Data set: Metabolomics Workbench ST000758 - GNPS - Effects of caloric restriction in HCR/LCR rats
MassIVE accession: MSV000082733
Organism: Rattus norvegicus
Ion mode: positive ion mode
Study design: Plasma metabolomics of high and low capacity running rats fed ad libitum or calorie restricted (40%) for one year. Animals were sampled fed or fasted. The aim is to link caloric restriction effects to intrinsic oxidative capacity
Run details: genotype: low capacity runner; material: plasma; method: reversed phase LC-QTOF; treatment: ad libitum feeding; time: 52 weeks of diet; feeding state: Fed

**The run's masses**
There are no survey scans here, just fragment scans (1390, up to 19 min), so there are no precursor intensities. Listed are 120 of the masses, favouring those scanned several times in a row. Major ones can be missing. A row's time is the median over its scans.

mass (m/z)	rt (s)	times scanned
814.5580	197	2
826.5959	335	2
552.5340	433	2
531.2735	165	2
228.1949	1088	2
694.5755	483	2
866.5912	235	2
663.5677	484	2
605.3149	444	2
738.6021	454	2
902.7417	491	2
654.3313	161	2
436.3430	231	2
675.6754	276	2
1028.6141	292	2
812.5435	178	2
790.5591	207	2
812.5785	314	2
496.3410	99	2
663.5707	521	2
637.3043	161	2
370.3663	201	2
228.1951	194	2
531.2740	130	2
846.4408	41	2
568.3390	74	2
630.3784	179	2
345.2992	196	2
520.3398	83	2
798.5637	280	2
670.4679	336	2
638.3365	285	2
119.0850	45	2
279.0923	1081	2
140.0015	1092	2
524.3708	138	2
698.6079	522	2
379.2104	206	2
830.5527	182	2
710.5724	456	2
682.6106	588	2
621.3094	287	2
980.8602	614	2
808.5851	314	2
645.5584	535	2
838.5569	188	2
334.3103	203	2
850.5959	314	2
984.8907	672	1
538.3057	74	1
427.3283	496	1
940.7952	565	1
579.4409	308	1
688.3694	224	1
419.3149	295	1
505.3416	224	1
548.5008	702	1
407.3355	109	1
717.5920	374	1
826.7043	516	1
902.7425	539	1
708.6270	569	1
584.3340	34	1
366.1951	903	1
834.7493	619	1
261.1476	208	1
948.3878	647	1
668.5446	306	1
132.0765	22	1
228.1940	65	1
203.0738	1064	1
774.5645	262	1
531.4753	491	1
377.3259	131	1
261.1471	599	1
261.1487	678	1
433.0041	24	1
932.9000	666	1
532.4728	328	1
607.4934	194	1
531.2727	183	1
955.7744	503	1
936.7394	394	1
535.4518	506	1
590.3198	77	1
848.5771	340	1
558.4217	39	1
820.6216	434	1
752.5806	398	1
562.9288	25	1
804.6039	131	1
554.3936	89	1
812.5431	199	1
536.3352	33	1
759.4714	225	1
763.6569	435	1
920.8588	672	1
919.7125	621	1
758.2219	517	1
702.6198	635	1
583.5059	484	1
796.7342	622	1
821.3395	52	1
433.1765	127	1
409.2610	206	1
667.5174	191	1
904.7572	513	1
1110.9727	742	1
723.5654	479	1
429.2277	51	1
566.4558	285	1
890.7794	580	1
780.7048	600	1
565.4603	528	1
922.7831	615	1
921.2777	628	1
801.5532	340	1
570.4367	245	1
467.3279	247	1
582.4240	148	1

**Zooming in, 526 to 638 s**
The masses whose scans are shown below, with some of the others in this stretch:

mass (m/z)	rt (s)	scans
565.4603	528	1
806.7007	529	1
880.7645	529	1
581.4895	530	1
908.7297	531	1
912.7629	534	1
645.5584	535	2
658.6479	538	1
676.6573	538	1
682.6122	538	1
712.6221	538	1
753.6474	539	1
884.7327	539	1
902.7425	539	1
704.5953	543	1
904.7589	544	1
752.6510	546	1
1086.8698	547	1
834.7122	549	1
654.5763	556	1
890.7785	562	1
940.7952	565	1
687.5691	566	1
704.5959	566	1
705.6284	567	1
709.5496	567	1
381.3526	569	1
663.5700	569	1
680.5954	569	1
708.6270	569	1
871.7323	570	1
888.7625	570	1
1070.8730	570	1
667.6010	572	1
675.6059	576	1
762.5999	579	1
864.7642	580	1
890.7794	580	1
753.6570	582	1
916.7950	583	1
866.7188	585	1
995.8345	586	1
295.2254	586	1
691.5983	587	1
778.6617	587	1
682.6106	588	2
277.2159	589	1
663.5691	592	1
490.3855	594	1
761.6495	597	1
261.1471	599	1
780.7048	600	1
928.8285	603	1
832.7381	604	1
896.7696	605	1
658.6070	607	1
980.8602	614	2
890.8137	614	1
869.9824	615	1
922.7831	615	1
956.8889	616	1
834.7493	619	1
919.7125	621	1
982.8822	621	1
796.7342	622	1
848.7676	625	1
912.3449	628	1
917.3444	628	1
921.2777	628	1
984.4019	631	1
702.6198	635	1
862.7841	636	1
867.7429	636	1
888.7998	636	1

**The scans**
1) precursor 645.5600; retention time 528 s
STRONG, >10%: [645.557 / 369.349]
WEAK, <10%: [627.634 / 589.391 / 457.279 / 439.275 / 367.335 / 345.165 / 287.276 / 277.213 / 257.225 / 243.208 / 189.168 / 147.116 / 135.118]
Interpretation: Ion formula probably C45H73O2+. A better scan would help confirm this.

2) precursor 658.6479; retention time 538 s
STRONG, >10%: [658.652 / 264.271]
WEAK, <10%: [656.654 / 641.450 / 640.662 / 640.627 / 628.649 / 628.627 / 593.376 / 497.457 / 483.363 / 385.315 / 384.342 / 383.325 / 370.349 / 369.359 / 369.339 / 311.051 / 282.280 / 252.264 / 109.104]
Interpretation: Ion formula probably C44H84NO2+.

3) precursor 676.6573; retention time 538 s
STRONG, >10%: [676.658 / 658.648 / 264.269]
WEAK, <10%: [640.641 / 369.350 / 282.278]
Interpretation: A weak lead: Cer 44:2;O2, C44H85NO3, [M+H]+. Confidence 0.57.
Peak assignments:
- 264.269: C18H34N+
- 282.278: C18H36NO+
- 369.350: C27H45+
- 640.641: C44H82NO+ loss of 2 H2O
- 658.648: C44H84NO2+ loss of H2O
- 676.658: C44H86NO3+ precursor

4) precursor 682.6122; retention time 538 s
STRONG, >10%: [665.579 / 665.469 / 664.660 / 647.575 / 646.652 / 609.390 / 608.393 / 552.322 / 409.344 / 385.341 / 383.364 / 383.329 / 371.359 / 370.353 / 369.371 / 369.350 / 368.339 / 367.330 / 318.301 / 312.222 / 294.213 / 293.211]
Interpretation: Ion formula probably C45H80NO3+. A better scan would help confirm this.

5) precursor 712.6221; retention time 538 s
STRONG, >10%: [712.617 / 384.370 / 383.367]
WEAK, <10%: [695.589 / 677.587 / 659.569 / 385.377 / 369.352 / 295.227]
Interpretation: Ion formula probably C46H82NO4+. Confidence 0.54.
Peak assignments:
- 295.227: C18H31O3+
- 369.352: C27H45+
- 383.367: C28H47+
- 677.587: C46H77O3+ loss of H2O + NH3
- 712.617: C46H82NO4+ precursor

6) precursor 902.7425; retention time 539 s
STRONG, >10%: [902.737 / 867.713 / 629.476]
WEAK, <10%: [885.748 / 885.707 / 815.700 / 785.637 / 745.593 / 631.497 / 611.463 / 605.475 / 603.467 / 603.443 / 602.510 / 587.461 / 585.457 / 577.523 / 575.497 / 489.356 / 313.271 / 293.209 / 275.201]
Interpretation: Precursor loses H2O + NH3 to 867.713. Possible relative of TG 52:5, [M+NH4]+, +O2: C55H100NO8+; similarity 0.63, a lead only.

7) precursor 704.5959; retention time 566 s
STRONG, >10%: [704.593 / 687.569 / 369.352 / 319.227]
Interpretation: Likely the lipid CE 20:5;O (C47H74O3, [M+NH4]+). Confidence 0.88.
Peak assignments:
- 319.227: C20H31O3+
- 369.352: C27H45+
- 687.569: C47H75O3+ loss of NH3
- 704.593: C47H78NO3+ precursor

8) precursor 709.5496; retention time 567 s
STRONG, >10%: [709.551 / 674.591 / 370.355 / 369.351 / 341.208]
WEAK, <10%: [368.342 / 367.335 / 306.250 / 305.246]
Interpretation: Elutes with scan 7, and together they fit one molecule, C47H74O3, as [M+NH4]+ there and [M+Na]+ here. Likely the lipid CE 20:5;O (C47H74O3, [M+Na]+). Another ion of the same compound would help confirm this. Confidence 0.81.
Peak assignments:
- 341.208: C20H30NaO3+
- 709.551: C47H74NaO3+ precursor

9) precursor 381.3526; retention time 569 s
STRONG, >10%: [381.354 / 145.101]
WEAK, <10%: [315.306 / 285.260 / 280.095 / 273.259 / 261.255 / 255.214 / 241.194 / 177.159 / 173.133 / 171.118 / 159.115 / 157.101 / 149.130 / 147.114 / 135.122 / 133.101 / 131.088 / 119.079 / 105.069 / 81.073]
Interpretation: Ion formula probably C28H45+.

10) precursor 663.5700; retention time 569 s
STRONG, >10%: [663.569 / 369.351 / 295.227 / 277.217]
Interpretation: Ion C45H75O3+, likely [M+H]+ of C45H74O3; structure open. Confidence 1.00. Class: Steroids and steroid derivatives.
Peak assignments:
- 277.217: C18H29O2+
- 295.227: C18H31O3+
- 369.351: C27H45+
- 663.569: C45H75O3+ precursor
Possible structures for C45H74O3 [M+H]+ (probability):
- 14% CCCCCc1oc(CCCCCCC(=O)OC2CCC3(C)C(=CCC4C3CCC3(C)C(C(C)CCCC(C)C)CCC43)C2)c(C)c1C
- 86% not listed

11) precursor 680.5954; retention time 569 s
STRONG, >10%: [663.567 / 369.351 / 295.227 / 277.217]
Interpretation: Elutes with scan 10, and the two masses fit one molecule, C45H74O3, as [M+H]+ there and [M+NH4]+ here. The ion is then C45H78NO3+.
Peak assignments:
- 277.217: C18H29O2+
- 295.227: C18H31O3+
- 369.351: C27H45+
- 663.567: C45H75O3+ loss of NH3
Possible structures for C45H74O3 [M+NH4]+ (probability):
- 14% CCCCCc1oc(CCCCCCC(=O)OC2CCC3(C)C(=CCC4C3CCC3(C)C(C(C)CCCC(C)C)CCC43)C2)c(C)c1C
- 10% CCCc1oc(CCCCCCCCC(=O)OC2CCC3(C)C(=CCC4C3CCC3(C)C(C(C)CCCC(C)C)CCC43)C2)c(C)c1C
- 76% not listed

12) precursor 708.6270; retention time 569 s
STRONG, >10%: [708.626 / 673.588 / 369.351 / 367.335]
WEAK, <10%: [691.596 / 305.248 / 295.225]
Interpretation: Ion C47H82NO3+, likely [M+NH4]+ of C47H78O3; structure open. Confidence 0.99. Class: Steroids and steroid derivatives.
Peak assignments:
- 295.225: C18H31O3+
- 305.248: C20H33O2+
- 367.335: C27H43+
- 369.351: C27H45+
- 673.588: C47H77O2+ loss of H2O + NH3
- 708.626: C47H82NO3+ precursor

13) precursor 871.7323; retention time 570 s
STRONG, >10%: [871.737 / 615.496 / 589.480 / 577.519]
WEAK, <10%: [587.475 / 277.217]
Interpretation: Ion formula probably C55H99O7+.
Peak assignments:
- 277.217: C18H29O2+
- 577.519: C37H69O4+
- 589.480: C37H65O5+
- 615.496: C39H67O5+
- 871.737: C55H99O7+ precursor

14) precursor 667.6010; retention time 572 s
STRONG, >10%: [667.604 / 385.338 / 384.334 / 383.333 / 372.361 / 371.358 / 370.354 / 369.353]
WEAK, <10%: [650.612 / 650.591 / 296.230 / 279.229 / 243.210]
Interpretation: Ion formula probably C45H79O3+. Some main peaks are unassigned, so the spectrum may be mixed.

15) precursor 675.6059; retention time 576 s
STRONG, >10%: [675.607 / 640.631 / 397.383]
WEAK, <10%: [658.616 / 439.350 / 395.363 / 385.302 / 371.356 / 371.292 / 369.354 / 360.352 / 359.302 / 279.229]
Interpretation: Ion formula probably C47H79O2+.

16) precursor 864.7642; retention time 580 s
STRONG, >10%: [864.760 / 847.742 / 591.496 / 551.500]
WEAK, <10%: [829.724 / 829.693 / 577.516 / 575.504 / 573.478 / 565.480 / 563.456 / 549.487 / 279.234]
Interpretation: Ion formula probably C53H102NO7+.
Peak assignments:
- 279.234: C18H31O2+
- 549.487: C35H65O4+
- 551.500: C35H67O4+
- 565.480: C35H65O5+
- 573.478: C33H65O7+
- 575.504: C37H67O4+
- 577.516: C37H69O4+
- 591.496: C37H67O5+
- 829.724: C53H97O6+ loss of H2O + NH3
- 847.742: C53H99O7+ loss of NH3
- 864.760: C53H102NO7+ precursor

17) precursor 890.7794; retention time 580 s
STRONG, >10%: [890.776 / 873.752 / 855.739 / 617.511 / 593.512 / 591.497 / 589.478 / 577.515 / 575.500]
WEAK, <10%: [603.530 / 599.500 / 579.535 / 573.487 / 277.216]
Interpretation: Ion formula probably C55H104NO7+.
Peak assignments:
- 277.216: C18H29O2+
- 573.487: C37H65O4+
- 575.500: C37H67O4+
- 579.535: C37H71O4+
- 591.497: C37H67O5+
- 593.512: C37H69O5+
- 617.511: C39H69O5+
- 855.739: C55H99O6+ loss of H2O + NH3
- 873.752: C55H101O7+ loss of NH3
- 890.776: C55H104NO7+ precursor

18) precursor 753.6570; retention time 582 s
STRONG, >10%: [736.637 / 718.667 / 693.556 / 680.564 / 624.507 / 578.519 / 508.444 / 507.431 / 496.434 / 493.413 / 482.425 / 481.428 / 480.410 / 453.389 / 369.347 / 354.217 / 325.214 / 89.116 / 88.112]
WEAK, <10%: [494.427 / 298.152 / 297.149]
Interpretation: Precursor loses NH3 to 736.637. Low-mass fragments fit 88.112 C5H14N+.

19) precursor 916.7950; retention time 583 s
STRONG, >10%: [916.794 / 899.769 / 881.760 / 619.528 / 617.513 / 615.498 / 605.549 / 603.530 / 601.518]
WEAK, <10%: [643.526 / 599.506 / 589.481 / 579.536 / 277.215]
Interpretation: Ion formula probably C57H106NO7+.
Peak assignments:
- 277.215: C18H29O2+
- 579.536: C37H71O4+
- 589.481: C37H65O5+
- 599.506: C39H67O4+
- 601.518: C39H69O4+
- 605.549: C39H73O4+
- 615.498: C39H67O5+
- 617.513: C39H69O5+
- 619.528: C39H71O5+
- 643.526: C41H71O5+
- 881.760: C57H101O6+ loss of H2O + NH3
- 899.769: C57H103O7+ loss of NH3
- 916.794: C57H106NO7+ precursor

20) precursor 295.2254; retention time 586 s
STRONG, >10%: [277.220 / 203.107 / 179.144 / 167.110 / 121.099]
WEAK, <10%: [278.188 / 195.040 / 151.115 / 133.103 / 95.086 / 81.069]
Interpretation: The ion is C18H31O3+. A better scan would help confirm this. Some main peaks are unassigned, so the spectrum may be mixed.

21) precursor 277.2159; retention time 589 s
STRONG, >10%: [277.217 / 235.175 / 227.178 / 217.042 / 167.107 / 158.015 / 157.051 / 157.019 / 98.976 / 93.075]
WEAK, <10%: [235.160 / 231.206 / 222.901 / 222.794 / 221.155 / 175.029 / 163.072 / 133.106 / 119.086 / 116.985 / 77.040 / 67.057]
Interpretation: Ion formula probably C18H29O2+. Some main peaks are unassigned, so the spectrum may be mixed.

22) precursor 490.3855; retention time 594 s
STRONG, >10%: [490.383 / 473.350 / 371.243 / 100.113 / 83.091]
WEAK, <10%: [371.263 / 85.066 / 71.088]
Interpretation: Low-mass fragments fit 100.113 C6H14N+, 85.066 C5H9O+.

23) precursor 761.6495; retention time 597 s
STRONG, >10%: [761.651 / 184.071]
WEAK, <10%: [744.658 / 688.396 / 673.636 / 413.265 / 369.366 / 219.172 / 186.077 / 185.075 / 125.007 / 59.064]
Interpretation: Ion formula probably C43H90N2O6P+.

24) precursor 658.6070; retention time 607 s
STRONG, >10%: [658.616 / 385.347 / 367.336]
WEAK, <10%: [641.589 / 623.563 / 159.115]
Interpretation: Ion formula probably C43H80NO3+. A better scan would help confirm this.

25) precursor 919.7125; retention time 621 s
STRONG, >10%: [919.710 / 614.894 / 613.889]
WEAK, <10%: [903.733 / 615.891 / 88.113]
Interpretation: The ion is C57H100KO6+. Another ion of the same compound would help confirm this.

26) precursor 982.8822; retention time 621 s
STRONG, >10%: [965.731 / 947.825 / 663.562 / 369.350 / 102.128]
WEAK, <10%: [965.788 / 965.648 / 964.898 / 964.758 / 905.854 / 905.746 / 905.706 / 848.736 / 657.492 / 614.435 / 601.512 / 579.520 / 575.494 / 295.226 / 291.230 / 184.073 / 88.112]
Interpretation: Ion formula probably C63H116NO6+. Confidence 0.54.
Peak assignments:
- 291.230: C19H31O2+
- 295.226: C18H31O3+
- 369.350: C27H45+
- 663.562: C41H75O6+
- 905.854: C58H113O6+ loss of C5H3N

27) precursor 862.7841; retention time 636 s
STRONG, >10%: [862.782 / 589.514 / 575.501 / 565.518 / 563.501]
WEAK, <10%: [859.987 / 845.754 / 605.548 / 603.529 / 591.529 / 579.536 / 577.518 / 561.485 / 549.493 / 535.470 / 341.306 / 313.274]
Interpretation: The ion is C54H104NO6+. Confidence 1.00. Class: Glycerolipids.
Peak assignments:
- 313.274: C19H37O3+
- 341.306: C21H41O3+
- 535.470: C34H63O4+
- 549.493: C35H65O4+
- 561.485: C36H65O4+
- 563.501: C36H67O4+
- 565.518: C36H69O4+
- 575.501: C37H67O4+
- 577.518: C37H69O4+
- 579.536: C37H71O4+
- 605.548: C39H73O4+
- 845.754: C54H101O6+ loss of NH3
- 862.782: C54H104NO6+ precursor

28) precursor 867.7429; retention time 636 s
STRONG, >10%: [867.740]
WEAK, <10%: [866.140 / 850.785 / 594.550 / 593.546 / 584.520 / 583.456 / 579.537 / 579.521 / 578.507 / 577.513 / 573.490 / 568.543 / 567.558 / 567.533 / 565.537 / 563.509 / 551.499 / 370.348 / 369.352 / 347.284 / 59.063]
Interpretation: The ion is C54H100NaO6+. Confidence 0.98. Class: Glycerolipids. Another ion of the same compound would help confirm this.
Peak assignments:
- 551.499: C33H68NaO4+
- 563.509: C36H67O4+
- 567.533: C36H71O4+
- 593.546: C36H74NaO4+
- 867.740: C54H100NaO6+ precursor

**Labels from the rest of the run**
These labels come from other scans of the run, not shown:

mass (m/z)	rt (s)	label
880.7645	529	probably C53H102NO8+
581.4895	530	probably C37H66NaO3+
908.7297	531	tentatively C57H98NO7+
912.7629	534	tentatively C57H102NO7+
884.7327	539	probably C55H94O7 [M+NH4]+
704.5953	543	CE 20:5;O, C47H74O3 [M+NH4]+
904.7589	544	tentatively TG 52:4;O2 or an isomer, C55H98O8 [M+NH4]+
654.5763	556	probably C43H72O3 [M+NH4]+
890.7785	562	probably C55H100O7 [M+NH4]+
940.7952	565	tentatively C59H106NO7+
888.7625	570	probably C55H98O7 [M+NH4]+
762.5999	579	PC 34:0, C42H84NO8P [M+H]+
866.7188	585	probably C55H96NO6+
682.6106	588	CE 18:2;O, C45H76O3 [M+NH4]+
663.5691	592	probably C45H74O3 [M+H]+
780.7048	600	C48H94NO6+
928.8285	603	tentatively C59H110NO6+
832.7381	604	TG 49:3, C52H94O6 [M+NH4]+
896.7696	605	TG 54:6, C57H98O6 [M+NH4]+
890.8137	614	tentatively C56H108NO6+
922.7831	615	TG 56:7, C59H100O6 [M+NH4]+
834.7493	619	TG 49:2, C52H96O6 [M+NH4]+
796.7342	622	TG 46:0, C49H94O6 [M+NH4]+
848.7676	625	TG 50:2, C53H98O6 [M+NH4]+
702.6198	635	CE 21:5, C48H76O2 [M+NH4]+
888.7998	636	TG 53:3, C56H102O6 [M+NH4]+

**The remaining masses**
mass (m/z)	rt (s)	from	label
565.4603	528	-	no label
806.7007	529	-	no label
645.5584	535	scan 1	tentatively C45H73O2+
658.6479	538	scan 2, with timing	probably [M+H-H2O]+ of the molecule that gives 676.6573 (tentatively Cer 44:2;O2)
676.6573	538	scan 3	tentatively Cer 44:2;O2, C44H85NO3 [M+H]+
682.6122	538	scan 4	tentatively C45H80NO3+
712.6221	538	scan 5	tentatively C46H82NO4+
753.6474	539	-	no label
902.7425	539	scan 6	no label
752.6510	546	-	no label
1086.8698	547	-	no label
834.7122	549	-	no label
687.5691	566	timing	probably [M+H]+ of the molecule that gives 704.5959 (likely CE 20:5;O)
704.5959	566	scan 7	likely CE 20:5;O, C47H74O3 [M+NH4]+
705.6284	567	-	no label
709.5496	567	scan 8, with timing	probably [M+Na]+ of the molecule that gives 704.5959 (likely CE 20:5;O)
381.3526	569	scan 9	tentatively C28H45+
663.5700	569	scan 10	probably C45H74O3 [M+H]+
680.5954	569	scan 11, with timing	probably [M+NH4]+ of the molecule that gives 663.5700 (C45H74O3)
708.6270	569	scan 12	probably C47H78O3 [M+NH4]+
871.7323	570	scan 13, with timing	probably [M+H]+ of the molecule that gives 888.7625 (C55H98O7)
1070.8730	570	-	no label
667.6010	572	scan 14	tentatively C45H79O3+ (the spectrum may be mixed)
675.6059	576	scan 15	tentatively C47H79O2+
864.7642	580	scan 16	tentatively C53H102NO7+
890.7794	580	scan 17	tentatively C55H104NO7+
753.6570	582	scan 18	no label
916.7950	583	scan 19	tentatively C57H106NO7+
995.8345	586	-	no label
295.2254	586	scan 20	probably C18H31O3+ (the spectrum may be mixed)
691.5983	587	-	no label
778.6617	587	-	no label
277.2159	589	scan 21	tentatively C18H29O2+ (the spectrum may be mixed)
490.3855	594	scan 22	no label
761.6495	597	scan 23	tentatively C43H90N2O6P+
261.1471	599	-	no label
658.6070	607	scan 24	tentatively C43H80NO3+
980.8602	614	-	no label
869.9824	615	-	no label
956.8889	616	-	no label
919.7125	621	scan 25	probably C57H100KO6+
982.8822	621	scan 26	tentatively C63H116NO6+
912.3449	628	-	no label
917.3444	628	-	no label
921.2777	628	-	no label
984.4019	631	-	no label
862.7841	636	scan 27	C54H104NO6+
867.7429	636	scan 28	probably C54H100NaO6+

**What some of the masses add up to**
- At 538 s, 2 masses probably come from one molecule, tentatively Cer 44:2;O2 (C44H85NO3): 676.6573 [M+H]+ and 658.6479 [M+H-H2O]+.
- At 566 s, 3 masses probably come from one molecule, likely CE 20:5;O (C47H74O3): 704.5959 [M+NH4]+, 687.5691 [M+H]+ and 709.5496 [M+Na]+.
- At 569 s, 2 masses probably come from one molecule, C45H74O3: 663.5700 [M+H]+ and 680.5954 [M+NH4]+.
- At 570 s, 2 masses probably come from one molecule, C55H98O7: 888.7625 [M+NH4]+ and 871.7323 [M+H]+.